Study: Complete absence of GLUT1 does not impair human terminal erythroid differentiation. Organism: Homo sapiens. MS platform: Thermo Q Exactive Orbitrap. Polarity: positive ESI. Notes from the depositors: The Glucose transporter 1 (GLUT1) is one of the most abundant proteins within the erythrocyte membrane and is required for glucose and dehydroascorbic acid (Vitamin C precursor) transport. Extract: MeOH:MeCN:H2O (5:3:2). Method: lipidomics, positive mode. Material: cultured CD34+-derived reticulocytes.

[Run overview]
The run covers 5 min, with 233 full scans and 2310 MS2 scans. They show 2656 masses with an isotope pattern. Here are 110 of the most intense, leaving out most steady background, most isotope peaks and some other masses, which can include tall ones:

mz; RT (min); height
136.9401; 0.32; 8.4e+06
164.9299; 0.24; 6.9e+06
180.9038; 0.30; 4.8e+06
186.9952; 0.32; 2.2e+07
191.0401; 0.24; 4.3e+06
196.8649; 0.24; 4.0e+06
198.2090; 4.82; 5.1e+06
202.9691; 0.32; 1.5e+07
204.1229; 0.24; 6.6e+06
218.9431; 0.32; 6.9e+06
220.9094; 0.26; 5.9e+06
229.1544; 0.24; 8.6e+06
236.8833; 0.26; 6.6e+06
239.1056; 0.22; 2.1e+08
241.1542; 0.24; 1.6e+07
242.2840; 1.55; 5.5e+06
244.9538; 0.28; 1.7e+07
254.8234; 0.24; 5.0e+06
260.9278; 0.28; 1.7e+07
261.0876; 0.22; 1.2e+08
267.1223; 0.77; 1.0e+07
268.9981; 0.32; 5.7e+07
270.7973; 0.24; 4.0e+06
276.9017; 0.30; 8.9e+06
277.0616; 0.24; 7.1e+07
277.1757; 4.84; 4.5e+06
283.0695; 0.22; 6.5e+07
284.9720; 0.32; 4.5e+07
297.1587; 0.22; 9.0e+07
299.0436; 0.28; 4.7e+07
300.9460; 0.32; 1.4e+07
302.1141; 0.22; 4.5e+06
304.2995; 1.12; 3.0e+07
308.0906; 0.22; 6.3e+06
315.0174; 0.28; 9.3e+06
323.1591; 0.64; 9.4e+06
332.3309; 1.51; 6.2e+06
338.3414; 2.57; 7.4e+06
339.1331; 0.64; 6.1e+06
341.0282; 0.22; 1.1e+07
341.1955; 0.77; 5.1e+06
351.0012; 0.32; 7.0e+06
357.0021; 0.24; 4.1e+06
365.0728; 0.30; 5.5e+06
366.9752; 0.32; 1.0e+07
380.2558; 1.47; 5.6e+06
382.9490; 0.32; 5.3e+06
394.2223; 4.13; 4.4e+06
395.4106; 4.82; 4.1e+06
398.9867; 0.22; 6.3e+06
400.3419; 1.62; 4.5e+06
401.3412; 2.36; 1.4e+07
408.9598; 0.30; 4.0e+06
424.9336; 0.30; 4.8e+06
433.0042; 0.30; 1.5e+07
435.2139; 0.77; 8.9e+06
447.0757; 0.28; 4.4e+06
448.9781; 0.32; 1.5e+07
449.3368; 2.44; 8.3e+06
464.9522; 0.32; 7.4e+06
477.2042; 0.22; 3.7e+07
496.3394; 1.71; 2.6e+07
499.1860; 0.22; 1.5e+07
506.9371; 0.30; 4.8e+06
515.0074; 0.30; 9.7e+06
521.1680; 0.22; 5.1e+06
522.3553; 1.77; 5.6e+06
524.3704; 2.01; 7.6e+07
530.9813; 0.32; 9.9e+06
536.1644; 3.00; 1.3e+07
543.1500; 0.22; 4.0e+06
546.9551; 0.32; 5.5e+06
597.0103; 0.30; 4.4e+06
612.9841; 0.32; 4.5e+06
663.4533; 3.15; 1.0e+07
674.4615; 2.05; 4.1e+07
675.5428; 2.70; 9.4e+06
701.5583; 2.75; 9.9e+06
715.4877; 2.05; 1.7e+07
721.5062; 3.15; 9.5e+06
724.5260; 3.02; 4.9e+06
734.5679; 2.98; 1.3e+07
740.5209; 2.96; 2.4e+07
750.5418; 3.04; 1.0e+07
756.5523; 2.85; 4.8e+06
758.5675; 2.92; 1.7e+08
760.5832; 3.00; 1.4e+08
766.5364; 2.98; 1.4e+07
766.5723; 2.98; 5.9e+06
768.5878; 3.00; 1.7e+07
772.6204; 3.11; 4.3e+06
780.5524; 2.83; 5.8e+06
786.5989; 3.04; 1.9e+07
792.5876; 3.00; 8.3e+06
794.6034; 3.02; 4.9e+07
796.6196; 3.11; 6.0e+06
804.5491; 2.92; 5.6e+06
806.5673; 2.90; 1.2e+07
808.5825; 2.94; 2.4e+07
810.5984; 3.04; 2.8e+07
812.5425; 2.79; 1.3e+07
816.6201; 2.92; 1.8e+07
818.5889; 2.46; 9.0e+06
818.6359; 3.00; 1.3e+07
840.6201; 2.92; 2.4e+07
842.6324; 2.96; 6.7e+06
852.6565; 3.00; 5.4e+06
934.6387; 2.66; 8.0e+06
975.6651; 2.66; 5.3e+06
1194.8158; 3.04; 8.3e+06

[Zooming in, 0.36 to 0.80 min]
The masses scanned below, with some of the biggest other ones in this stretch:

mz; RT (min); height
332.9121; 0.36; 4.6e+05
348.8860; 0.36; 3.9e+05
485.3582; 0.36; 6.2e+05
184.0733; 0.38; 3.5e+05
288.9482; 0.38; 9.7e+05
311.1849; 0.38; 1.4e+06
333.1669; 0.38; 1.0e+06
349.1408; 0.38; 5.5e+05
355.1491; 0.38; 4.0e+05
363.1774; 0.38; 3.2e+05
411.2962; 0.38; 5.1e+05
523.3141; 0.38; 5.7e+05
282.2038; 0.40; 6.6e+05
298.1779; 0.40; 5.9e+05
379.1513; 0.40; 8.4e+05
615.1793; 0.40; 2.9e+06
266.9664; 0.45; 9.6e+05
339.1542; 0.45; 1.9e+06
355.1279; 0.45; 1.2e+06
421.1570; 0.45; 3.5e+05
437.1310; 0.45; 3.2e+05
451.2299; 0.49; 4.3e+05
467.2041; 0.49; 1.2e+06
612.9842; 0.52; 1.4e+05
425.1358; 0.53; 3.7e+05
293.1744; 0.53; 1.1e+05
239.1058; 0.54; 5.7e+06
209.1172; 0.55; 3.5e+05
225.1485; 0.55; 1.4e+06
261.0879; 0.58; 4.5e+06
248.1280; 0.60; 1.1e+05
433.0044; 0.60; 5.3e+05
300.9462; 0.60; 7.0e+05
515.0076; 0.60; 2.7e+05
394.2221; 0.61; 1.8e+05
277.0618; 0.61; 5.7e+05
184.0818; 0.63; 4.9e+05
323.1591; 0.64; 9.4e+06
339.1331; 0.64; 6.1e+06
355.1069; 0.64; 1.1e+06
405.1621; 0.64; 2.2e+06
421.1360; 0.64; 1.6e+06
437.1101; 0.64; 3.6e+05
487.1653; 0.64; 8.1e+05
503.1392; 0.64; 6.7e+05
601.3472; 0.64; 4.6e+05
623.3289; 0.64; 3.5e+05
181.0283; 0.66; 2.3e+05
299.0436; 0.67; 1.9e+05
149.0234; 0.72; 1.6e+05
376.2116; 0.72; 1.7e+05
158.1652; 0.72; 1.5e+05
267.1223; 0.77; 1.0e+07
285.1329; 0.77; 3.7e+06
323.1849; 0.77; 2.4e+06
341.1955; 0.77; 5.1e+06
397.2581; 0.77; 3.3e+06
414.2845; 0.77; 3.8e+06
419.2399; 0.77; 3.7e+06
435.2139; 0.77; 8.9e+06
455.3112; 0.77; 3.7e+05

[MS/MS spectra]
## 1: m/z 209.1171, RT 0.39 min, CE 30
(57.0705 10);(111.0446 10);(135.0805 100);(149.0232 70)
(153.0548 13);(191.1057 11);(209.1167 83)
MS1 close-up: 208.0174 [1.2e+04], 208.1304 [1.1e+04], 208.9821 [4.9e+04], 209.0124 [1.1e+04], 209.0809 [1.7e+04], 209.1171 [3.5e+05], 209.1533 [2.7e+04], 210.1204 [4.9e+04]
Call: C12H17O3+; most likely C12H16O3 as [M+H]+. No structure assigned.
Peaks:
  57.0705 C4H9+ (C8H8O3 lost)
  111.0446 C6H7O2+ (C6H10O lost)
  135.0805 C9H11O+ (C3H6O2 lost)
  153.0548 C8H9O3+ (C4H8 lost)
  209.1167 precursor

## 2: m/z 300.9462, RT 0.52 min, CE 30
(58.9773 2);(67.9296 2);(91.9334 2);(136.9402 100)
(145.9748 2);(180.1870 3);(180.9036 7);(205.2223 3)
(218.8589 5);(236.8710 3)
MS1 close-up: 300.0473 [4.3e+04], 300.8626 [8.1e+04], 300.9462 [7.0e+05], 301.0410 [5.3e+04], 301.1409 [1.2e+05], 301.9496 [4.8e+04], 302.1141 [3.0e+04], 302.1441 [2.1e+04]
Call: Probably not a sample metabolite as such: salt cluster ion, C6H9O6Na2K2+.

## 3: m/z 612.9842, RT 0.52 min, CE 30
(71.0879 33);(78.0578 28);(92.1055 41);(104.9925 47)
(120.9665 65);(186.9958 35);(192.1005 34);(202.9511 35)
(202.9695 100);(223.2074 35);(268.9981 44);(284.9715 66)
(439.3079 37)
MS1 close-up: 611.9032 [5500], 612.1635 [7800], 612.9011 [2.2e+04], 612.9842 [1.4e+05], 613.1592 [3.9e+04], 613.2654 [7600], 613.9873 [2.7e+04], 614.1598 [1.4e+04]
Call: Reads as inorganic or metal-containing ion. A better scan would help confirm this.

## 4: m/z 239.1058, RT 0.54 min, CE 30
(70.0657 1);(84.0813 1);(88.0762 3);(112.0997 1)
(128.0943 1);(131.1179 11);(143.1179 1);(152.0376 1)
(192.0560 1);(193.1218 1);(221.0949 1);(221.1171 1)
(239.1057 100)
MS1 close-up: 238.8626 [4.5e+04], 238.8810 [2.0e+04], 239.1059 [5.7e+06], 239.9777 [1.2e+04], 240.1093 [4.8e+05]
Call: [M+H]+, C8H18N2O4S, O=S(=O)([O-])CCN1CC[NH+](CCO)CC1, 4-(2-Hydroxyethyl)-1-piperazineethanesulfonic acid [level 2]. Class: Organoheterocyclic compounds / Diazinanes.
Peaks:
  70.0657 C4H8N+ (C4H11NO4S lost)
  84.0813 C5H10N+ (C3H9NO4S lost)
  88.0762 C4H10NO+ (C4H9NO3S lost)
  131.1179 C6H15N2O+ (C2H4O3S lost)
  143.1179 C7H15N2O+ (CH4O3S lost)
  152.0376 C4H10NO3S+ (C4H9NO lost)
  239.1057 precursor

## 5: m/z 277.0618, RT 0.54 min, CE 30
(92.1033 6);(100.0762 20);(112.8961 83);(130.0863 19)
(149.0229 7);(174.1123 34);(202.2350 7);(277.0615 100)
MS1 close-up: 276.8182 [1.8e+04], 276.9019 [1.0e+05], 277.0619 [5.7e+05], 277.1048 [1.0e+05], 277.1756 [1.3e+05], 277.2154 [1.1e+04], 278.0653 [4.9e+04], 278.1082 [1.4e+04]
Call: Ion formula C8H18KN2O4S+; adduct and structure open. Another ion of the same compound would help confirm this.

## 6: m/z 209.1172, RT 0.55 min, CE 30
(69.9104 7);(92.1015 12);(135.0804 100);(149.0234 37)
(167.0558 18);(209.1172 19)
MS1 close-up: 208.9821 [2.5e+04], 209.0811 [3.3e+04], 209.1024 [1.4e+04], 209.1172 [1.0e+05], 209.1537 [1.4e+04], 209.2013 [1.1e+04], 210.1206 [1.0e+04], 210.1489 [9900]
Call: Ion formula C12H17O3+; adduct and structure open. Possibly formed in the source.
Peaks:
  135.0804 C9H11O+ (C3H6O2 lost)
  209.1172 precursor

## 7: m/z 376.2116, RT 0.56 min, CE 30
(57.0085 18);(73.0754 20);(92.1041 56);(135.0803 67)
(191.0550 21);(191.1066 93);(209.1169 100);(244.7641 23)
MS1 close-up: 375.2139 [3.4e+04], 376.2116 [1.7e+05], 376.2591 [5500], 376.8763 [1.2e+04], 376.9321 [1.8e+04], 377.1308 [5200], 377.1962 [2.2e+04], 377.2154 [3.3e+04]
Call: Likely Bisphenol A (2,3-dihydroxypropyl) glycidyl ether, CC(C)(c1ccc(OCC(O)CO)cc1)c1ccc(OCC2CO2)cc1 (C21H26O5, [M+NH4]+). Likely class: Benzene and substituted derivatives.
Peaks:
  135.0803 C9H11O+
  191.1066 C12H15O2+ (piece *C(C)(C)c1ccc(OCC2CO2)cc1)
  209.1169 C12H17O3+ (piece *C(C)(C)c1ccc(OCC(O)CO)cc1)
Ranked candidates for C21H26O5 [M+NH4]+:
  Bisphenol A (2,3-dihydroxypropyl) glycidyl ether, CC(C)(c1ccc(OCC(O)CO)cc1)c1ccc(OCC2CO2)cc1 0.84
  something else 0.16

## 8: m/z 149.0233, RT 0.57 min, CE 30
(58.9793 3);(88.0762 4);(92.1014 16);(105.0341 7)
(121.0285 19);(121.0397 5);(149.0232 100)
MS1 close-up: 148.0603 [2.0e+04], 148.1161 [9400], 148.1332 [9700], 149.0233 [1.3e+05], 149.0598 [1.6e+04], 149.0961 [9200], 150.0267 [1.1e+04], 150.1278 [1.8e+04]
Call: Ion formula C8H5O3+; adduct and structure open.

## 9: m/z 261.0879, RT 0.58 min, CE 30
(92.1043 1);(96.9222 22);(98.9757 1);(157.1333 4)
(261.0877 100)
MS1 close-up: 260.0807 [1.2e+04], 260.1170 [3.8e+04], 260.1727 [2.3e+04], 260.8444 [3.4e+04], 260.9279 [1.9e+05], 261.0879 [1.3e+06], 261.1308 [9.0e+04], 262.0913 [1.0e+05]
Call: Best ion formula, uncertain: C8H18N2NaO4S+.

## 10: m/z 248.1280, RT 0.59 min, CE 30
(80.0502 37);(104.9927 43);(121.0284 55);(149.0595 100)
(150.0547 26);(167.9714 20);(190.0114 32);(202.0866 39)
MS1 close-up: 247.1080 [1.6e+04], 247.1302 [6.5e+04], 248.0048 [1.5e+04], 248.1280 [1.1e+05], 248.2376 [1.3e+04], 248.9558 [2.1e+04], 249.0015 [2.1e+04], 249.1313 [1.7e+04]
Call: Ion formula C14H18NO3+; adduct and structure open.
Peaks:
  80.0502 C5H6N+ (C9H12O3 lost)
  121.0284 C7H5O2+ (C7H13NO lost)
  149.0595 C9H9O2+ (C5H9NO lost)
  150.0547 C8H8NO2+ (C6H10O lost)
  202.0866 C12H12NO2+ (C2H6O lost)

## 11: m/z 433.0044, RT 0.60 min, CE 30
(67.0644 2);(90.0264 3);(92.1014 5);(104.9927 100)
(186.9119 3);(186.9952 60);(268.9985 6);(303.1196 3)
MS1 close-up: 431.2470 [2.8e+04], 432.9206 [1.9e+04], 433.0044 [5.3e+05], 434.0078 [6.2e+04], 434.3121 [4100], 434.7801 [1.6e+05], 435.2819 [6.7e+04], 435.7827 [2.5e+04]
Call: Probably not a sample metabolite as such: salt cluster ion, C10H15O10Na6+.

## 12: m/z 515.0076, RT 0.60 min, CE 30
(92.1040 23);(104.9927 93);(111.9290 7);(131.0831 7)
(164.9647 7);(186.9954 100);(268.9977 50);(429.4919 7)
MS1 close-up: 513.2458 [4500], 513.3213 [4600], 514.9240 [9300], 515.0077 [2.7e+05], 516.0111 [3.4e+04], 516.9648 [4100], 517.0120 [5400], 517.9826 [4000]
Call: Ranked ion formulas (unconfirmed): C10H21NaO18PS+, score 0.09. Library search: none.

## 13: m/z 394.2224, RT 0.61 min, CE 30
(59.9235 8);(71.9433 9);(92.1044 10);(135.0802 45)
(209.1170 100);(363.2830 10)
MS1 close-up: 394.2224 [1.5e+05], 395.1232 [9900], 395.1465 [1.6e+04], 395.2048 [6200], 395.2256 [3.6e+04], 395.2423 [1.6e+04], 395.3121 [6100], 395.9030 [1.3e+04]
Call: Best structure, with high confidence: Bisphenol A bis(2,3-dihydroxypropyl) ether, CC(C)(c1ccc(OCC(O)CO)cc1)c1ccc(OCC(O)CO)cc1 (C21H28O6, [M+NH4]+). Likely class: Benzene and substituted derivatives.
Peaks:
  135.0802 C9H11O+
  209.1170 C12H17O3+ (piece *C(C)(C)c1ccc(OCC(O)CO)cc1)
Ranked candidates for C21H28O6 [M+NH4]+:
  Bisphenol A bis(2,3-dihydroxypropyl) ether, CC(C)(c1ccc(OCC(O)CO)cc1)c1ccc(OCC(O)CO)cc1 0.92
  something else 0.08

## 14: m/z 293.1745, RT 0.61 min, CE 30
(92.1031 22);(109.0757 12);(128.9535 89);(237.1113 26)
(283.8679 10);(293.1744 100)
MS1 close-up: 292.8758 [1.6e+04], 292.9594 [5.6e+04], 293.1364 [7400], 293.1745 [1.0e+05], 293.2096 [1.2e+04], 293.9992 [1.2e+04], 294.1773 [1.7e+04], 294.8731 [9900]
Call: Best ion formula, uncertain: C17H25O4+. A better scan would help confirm this. Much of the strong signal is not assigned to this ion. The spectrum may be mixed.

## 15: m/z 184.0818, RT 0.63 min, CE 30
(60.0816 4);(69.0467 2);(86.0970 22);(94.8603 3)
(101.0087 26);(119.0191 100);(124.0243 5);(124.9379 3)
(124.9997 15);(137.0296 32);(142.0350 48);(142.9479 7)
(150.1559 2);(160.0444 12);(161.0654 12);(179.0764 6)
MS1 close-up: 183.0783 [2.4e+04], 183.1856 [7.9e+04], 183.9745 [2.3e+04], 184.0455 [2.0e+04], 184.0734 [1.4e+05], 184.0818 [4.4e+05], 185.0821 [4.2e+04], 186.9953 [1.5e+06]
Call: Neutral losses: C3H6 to 142.0350. Formula: undetermined. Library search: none.

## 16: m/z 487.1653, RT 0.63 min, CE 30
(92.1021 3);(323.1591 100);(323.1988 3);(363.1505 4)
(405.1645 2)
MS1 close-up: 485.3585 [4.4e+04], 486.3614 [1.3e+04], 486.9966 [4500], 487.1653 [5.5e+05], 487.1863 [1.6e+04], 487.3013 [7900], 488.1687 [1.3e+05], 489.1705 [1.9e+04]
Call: Ranked ion formulas (unconfirmed): C26H26F3N2O2S+, score 0.74. The first would be C26H25F3N2O2S as [M+H]+. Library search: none.

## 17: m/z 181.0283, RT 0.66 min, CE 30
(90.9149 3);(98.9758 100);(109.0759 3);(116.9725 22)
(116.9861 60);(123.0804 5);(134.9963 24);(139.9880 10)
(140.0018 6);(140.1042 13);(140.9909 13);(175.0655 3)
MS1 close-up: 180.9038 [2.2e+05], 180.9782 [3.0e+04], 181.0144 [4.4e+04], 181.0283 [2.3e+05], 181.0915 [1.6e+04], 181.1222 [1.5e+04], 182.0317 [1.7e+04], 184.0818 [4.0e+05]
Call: Probably not a sample metabolite as such: calcium adduct ion, CaC6H9N2O2+. The spectrum may be mixed.

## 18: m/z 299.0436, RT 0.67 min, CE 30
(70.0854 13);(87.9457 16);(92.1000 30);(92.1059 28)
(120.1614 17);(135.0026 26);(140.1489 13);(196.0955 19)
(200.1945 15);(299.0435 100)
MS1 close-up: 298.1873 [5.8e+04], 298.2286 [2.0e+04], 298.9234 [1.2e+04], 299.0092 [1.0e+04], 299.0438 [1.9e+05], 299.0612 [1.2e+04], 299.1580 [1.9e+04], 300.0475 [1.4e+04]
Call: Best ion formula, uncertain: C8H17KN2NaO4S+. Another ion of the same compound would help confirm this.

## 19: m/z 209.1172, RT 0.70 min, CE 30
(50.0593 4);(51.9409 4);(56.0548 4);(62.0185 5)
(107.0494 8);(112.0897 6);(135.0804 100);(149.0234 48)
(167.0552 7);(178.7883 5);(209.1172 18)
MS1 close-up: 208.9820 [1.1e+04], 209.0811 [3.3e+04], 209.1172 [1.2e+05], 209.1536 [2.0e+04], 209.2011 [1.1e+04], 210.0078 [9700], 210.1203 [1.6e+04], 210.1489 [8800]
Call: Ion formula C12H17O3+; adduct and structure open.
Peaks:
  107.0494 C7H7O+ (C5H10O2 lost)
  135.0804 C9H11O+ (C3H6O2 lost)
  209.1172 precursor

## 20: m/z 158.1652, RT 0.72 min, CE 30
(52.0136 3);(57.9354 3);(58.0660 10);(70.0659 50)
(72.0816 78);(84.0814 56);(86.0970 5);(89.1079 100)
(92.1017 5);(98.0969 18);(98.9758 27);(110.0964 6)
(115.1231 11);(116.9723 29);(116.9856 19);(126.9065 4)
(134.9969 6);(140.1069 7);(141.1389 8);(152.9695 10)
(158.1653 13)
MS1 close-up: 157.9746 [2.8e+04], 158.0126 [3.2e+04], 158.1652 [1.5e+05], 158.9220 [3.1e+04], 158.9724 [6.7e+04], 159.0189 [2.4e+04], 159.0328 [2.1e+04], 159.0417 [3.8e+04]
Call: C8H20N3+; most likely C8H19N3 as [M+H]+. No structure assigned.
Peaks:
  58.0660 C3H8N+ (C5H12N2 lost)
  70.0659 C4H8N+ (C4H12N2 lost)
  72.0816 C4H10N+ (C4H10N2 lost)
  84.0814 C5H10N+ (C3H10N2 lost)
  86.0970 C5H12N+ (C3H8N2 lost)
  89.1079 C4H13N2+ (C4H7N lost)
  98.0969 C6H12N+ (C2H8N2 lost)
  115.1231 C6H15N2+ (C2H5N lost)
  141.1389 C8H17N2+ (NH3 lost)
  158.1653 precursor
Ranked candidates for C8H19N3 [M+H]+:
  N'-[3-(aziridin-1-yl)propyl]propane-1,3-diamine, NCCCNCCCN1CC1 0.20
  NCC=CCNCCCCN (in silico) 0.12
  something else 0.68

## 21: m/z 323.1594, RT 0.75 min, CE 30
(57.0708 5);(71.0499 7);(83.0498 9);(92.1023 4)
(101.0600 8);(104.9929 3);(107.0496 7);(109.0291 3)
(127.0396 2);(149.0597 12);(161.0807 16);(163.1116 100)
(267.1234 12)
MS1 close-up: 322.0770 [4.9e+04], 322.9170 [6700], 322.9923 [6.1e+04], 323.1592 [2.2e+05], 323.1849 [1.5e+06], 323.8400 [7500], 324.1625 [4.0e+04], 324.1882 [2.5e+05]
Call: Formula: undetermined. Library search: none. The spectrum may be mixed.

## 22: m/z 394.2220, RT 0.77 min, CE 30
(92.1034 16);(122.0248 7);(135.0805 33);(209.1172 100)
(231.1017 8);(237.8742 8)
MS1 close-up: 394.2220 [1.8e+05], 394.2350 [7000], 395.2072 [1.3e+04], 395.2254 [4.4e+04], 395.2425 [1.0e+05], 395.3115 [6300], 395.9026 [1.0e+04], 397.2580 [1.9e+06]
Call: Best structure, with high confidence: Bisphenol A bis(2,3-dihydroxypropyl) ether, CC(C)(c1ccc(OCC(O)CO)cc1)c1ccc(OCC(O)CO)cc1 (C21H28O6, [M+NH4]+). Likely class: Benzene and substituted derivatives.
Peaks:
  135.0805 C9H11O+
  209.1172 C12H17O3+ (piece *C(C)(C)c1ccc(OCC(O)CO)cc1)
  231.1017 C14H15O3+ (C7H17NO3 lost)
Ranked candidates for C21H28O6 [M+NH4]+:
  Bisphenol A bis(2,3-dihydroxypropyl) ether, CC(C)(c1ccc(OCC(O)CO)cc1)c1ccc(OCC(O)CO)cc1 0.92
  something else 0.08

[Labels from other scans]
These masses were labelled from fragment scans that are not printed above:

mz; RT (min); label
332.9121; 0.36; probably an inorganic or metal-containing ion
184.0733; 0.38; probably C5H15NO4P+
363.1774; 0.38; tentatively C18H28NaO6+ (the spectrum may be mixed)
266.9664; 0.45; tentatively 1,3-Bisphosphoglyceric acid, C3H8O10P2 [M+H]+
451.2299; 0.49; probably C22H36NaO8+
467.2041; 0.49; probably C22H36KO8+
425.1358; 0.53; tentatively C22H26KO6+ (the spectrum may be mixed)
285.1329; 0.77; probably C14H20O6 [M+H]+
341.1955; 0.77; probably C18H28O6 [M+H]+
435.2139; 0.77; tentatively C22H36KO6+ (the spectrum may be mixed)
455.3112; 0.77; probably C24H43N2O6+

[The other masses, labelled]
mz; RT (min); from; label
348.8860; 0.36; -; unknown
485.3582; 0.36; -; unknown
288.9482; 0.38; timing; probably [M+Na]+ of the molecule that gives 266.9664 (tentatively 1,3-Bisphosphoglyceric acid)
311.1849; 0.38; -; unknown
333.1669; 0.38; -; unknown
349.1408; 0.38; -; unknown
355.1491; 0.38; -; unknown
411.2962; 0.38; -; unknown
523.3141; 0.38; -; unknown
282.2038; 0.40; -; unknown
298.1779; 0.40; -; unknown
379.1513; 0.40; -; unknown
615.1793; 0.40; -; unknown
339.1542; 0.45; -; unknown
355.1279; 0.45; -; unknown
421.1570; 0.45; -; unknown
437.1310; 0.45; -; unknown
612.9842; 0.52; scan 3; probably an inorganic or metal-containing ion
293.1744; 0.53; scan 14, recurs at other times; tentatively C17H25O4+ (the spectrum may be mixed) (perhaps background, or a peak's tail)
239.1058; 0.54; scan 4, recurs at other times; putatively 4-(2-Hydroxyethyl)-1-piperazineethanesulfonic acid, C8H18N2O4S [M+H]+, usually a lab contaminant (perhaps background, or a peak's tail)
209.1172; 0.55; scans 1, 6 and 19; probably C12H16O3 [M+H]+
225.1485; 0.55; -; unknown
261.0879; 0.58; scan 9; tentatively C8H18N2NaO4S+
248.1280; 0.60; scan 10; C14H18NO3+
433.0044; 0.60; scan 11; probably a salt cluster ion
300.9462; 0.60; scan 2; probably a salt cluster ion
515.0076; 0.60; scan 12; unknown
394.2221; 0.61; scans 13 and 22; Bisphenol A bis(2,3-dihydroxypropyl) ether, C21H28O6 [M+NH4]+, usually a lab contaminant
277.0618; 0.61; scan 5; probably C8H18KN2O4S+
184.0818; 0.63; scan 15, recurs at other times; unknown (perhaps background, or a peak's tail)
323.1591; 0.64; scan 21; unknown
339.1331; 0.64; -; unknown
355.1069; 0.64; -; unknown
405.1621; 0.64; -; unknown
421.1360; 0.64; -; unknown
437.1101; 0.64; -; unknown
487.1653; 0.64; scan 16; unknown
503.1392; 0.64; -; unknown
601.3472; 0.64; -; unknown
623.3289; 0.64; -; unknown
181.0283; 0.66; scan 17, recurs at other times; probably a calcium adduct ion (perhaps background, or a peak's tail)
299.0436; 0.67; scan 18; tentatively C8H17KN2NaO4S+
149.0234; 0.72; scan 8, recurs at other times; probably C8H5O3+ (perhaps background, or a peak's tail)
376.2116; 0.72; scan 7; likely Bisphenol A (2,3-dihydroxypropyl) glycidyl ether, C21H26O5 [M+NH4]+, usually a lab contaminant
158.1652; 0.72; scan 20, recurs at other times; probably C8H19N3 [M+H]+ (perhaps background, or a peak's tail)
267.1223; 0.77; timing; probably [M+H-H2O]+ of the molecule that gives 285.1329 (C14H20O6)
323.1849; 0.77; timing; probably [M+H-H2O]+ of the molecule that gives 341.1955 (C18H28O6)
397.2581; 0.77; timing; probably [M+H]+ of the molecule that gives 435.2139 (tentatively C22H36O6)
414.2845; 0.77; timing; probably [M+NH4]+ of the molecule that gives 435.2139 (tentatively C22H36O6)
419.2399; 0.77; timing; probably [M+Na]+ of the molecule that gives 435.2139 (tentatively C22H36O6)

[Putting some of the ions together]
- At 0.45 min, 2 masses probably come from one molecule, tentatively 1,3-Bisphosphoglyceric acid (C3H8O10P2): 266.9664 [M+H]+ and 288.9482 [M+Na]+.
- At 0.77 min, 2 masses probably come from one molecule, C18H28O6: 341.1955 [M+H]+ and 323.1849 [M+H-H2O]+.
- At 0.77 min, 2 masses probably come from one molecule, C14H20O6: 285.1329 [M+H]+ and 267.1223 [M+H-H2O]+.
- At 0.77 min, 4 masses probably come from one molecule, C22H36O6: 435.2139 [M+K]+, 397.2581 [M+H]+, 419.2399 [M+Na]+ and 414.2845 [M+NH4]+.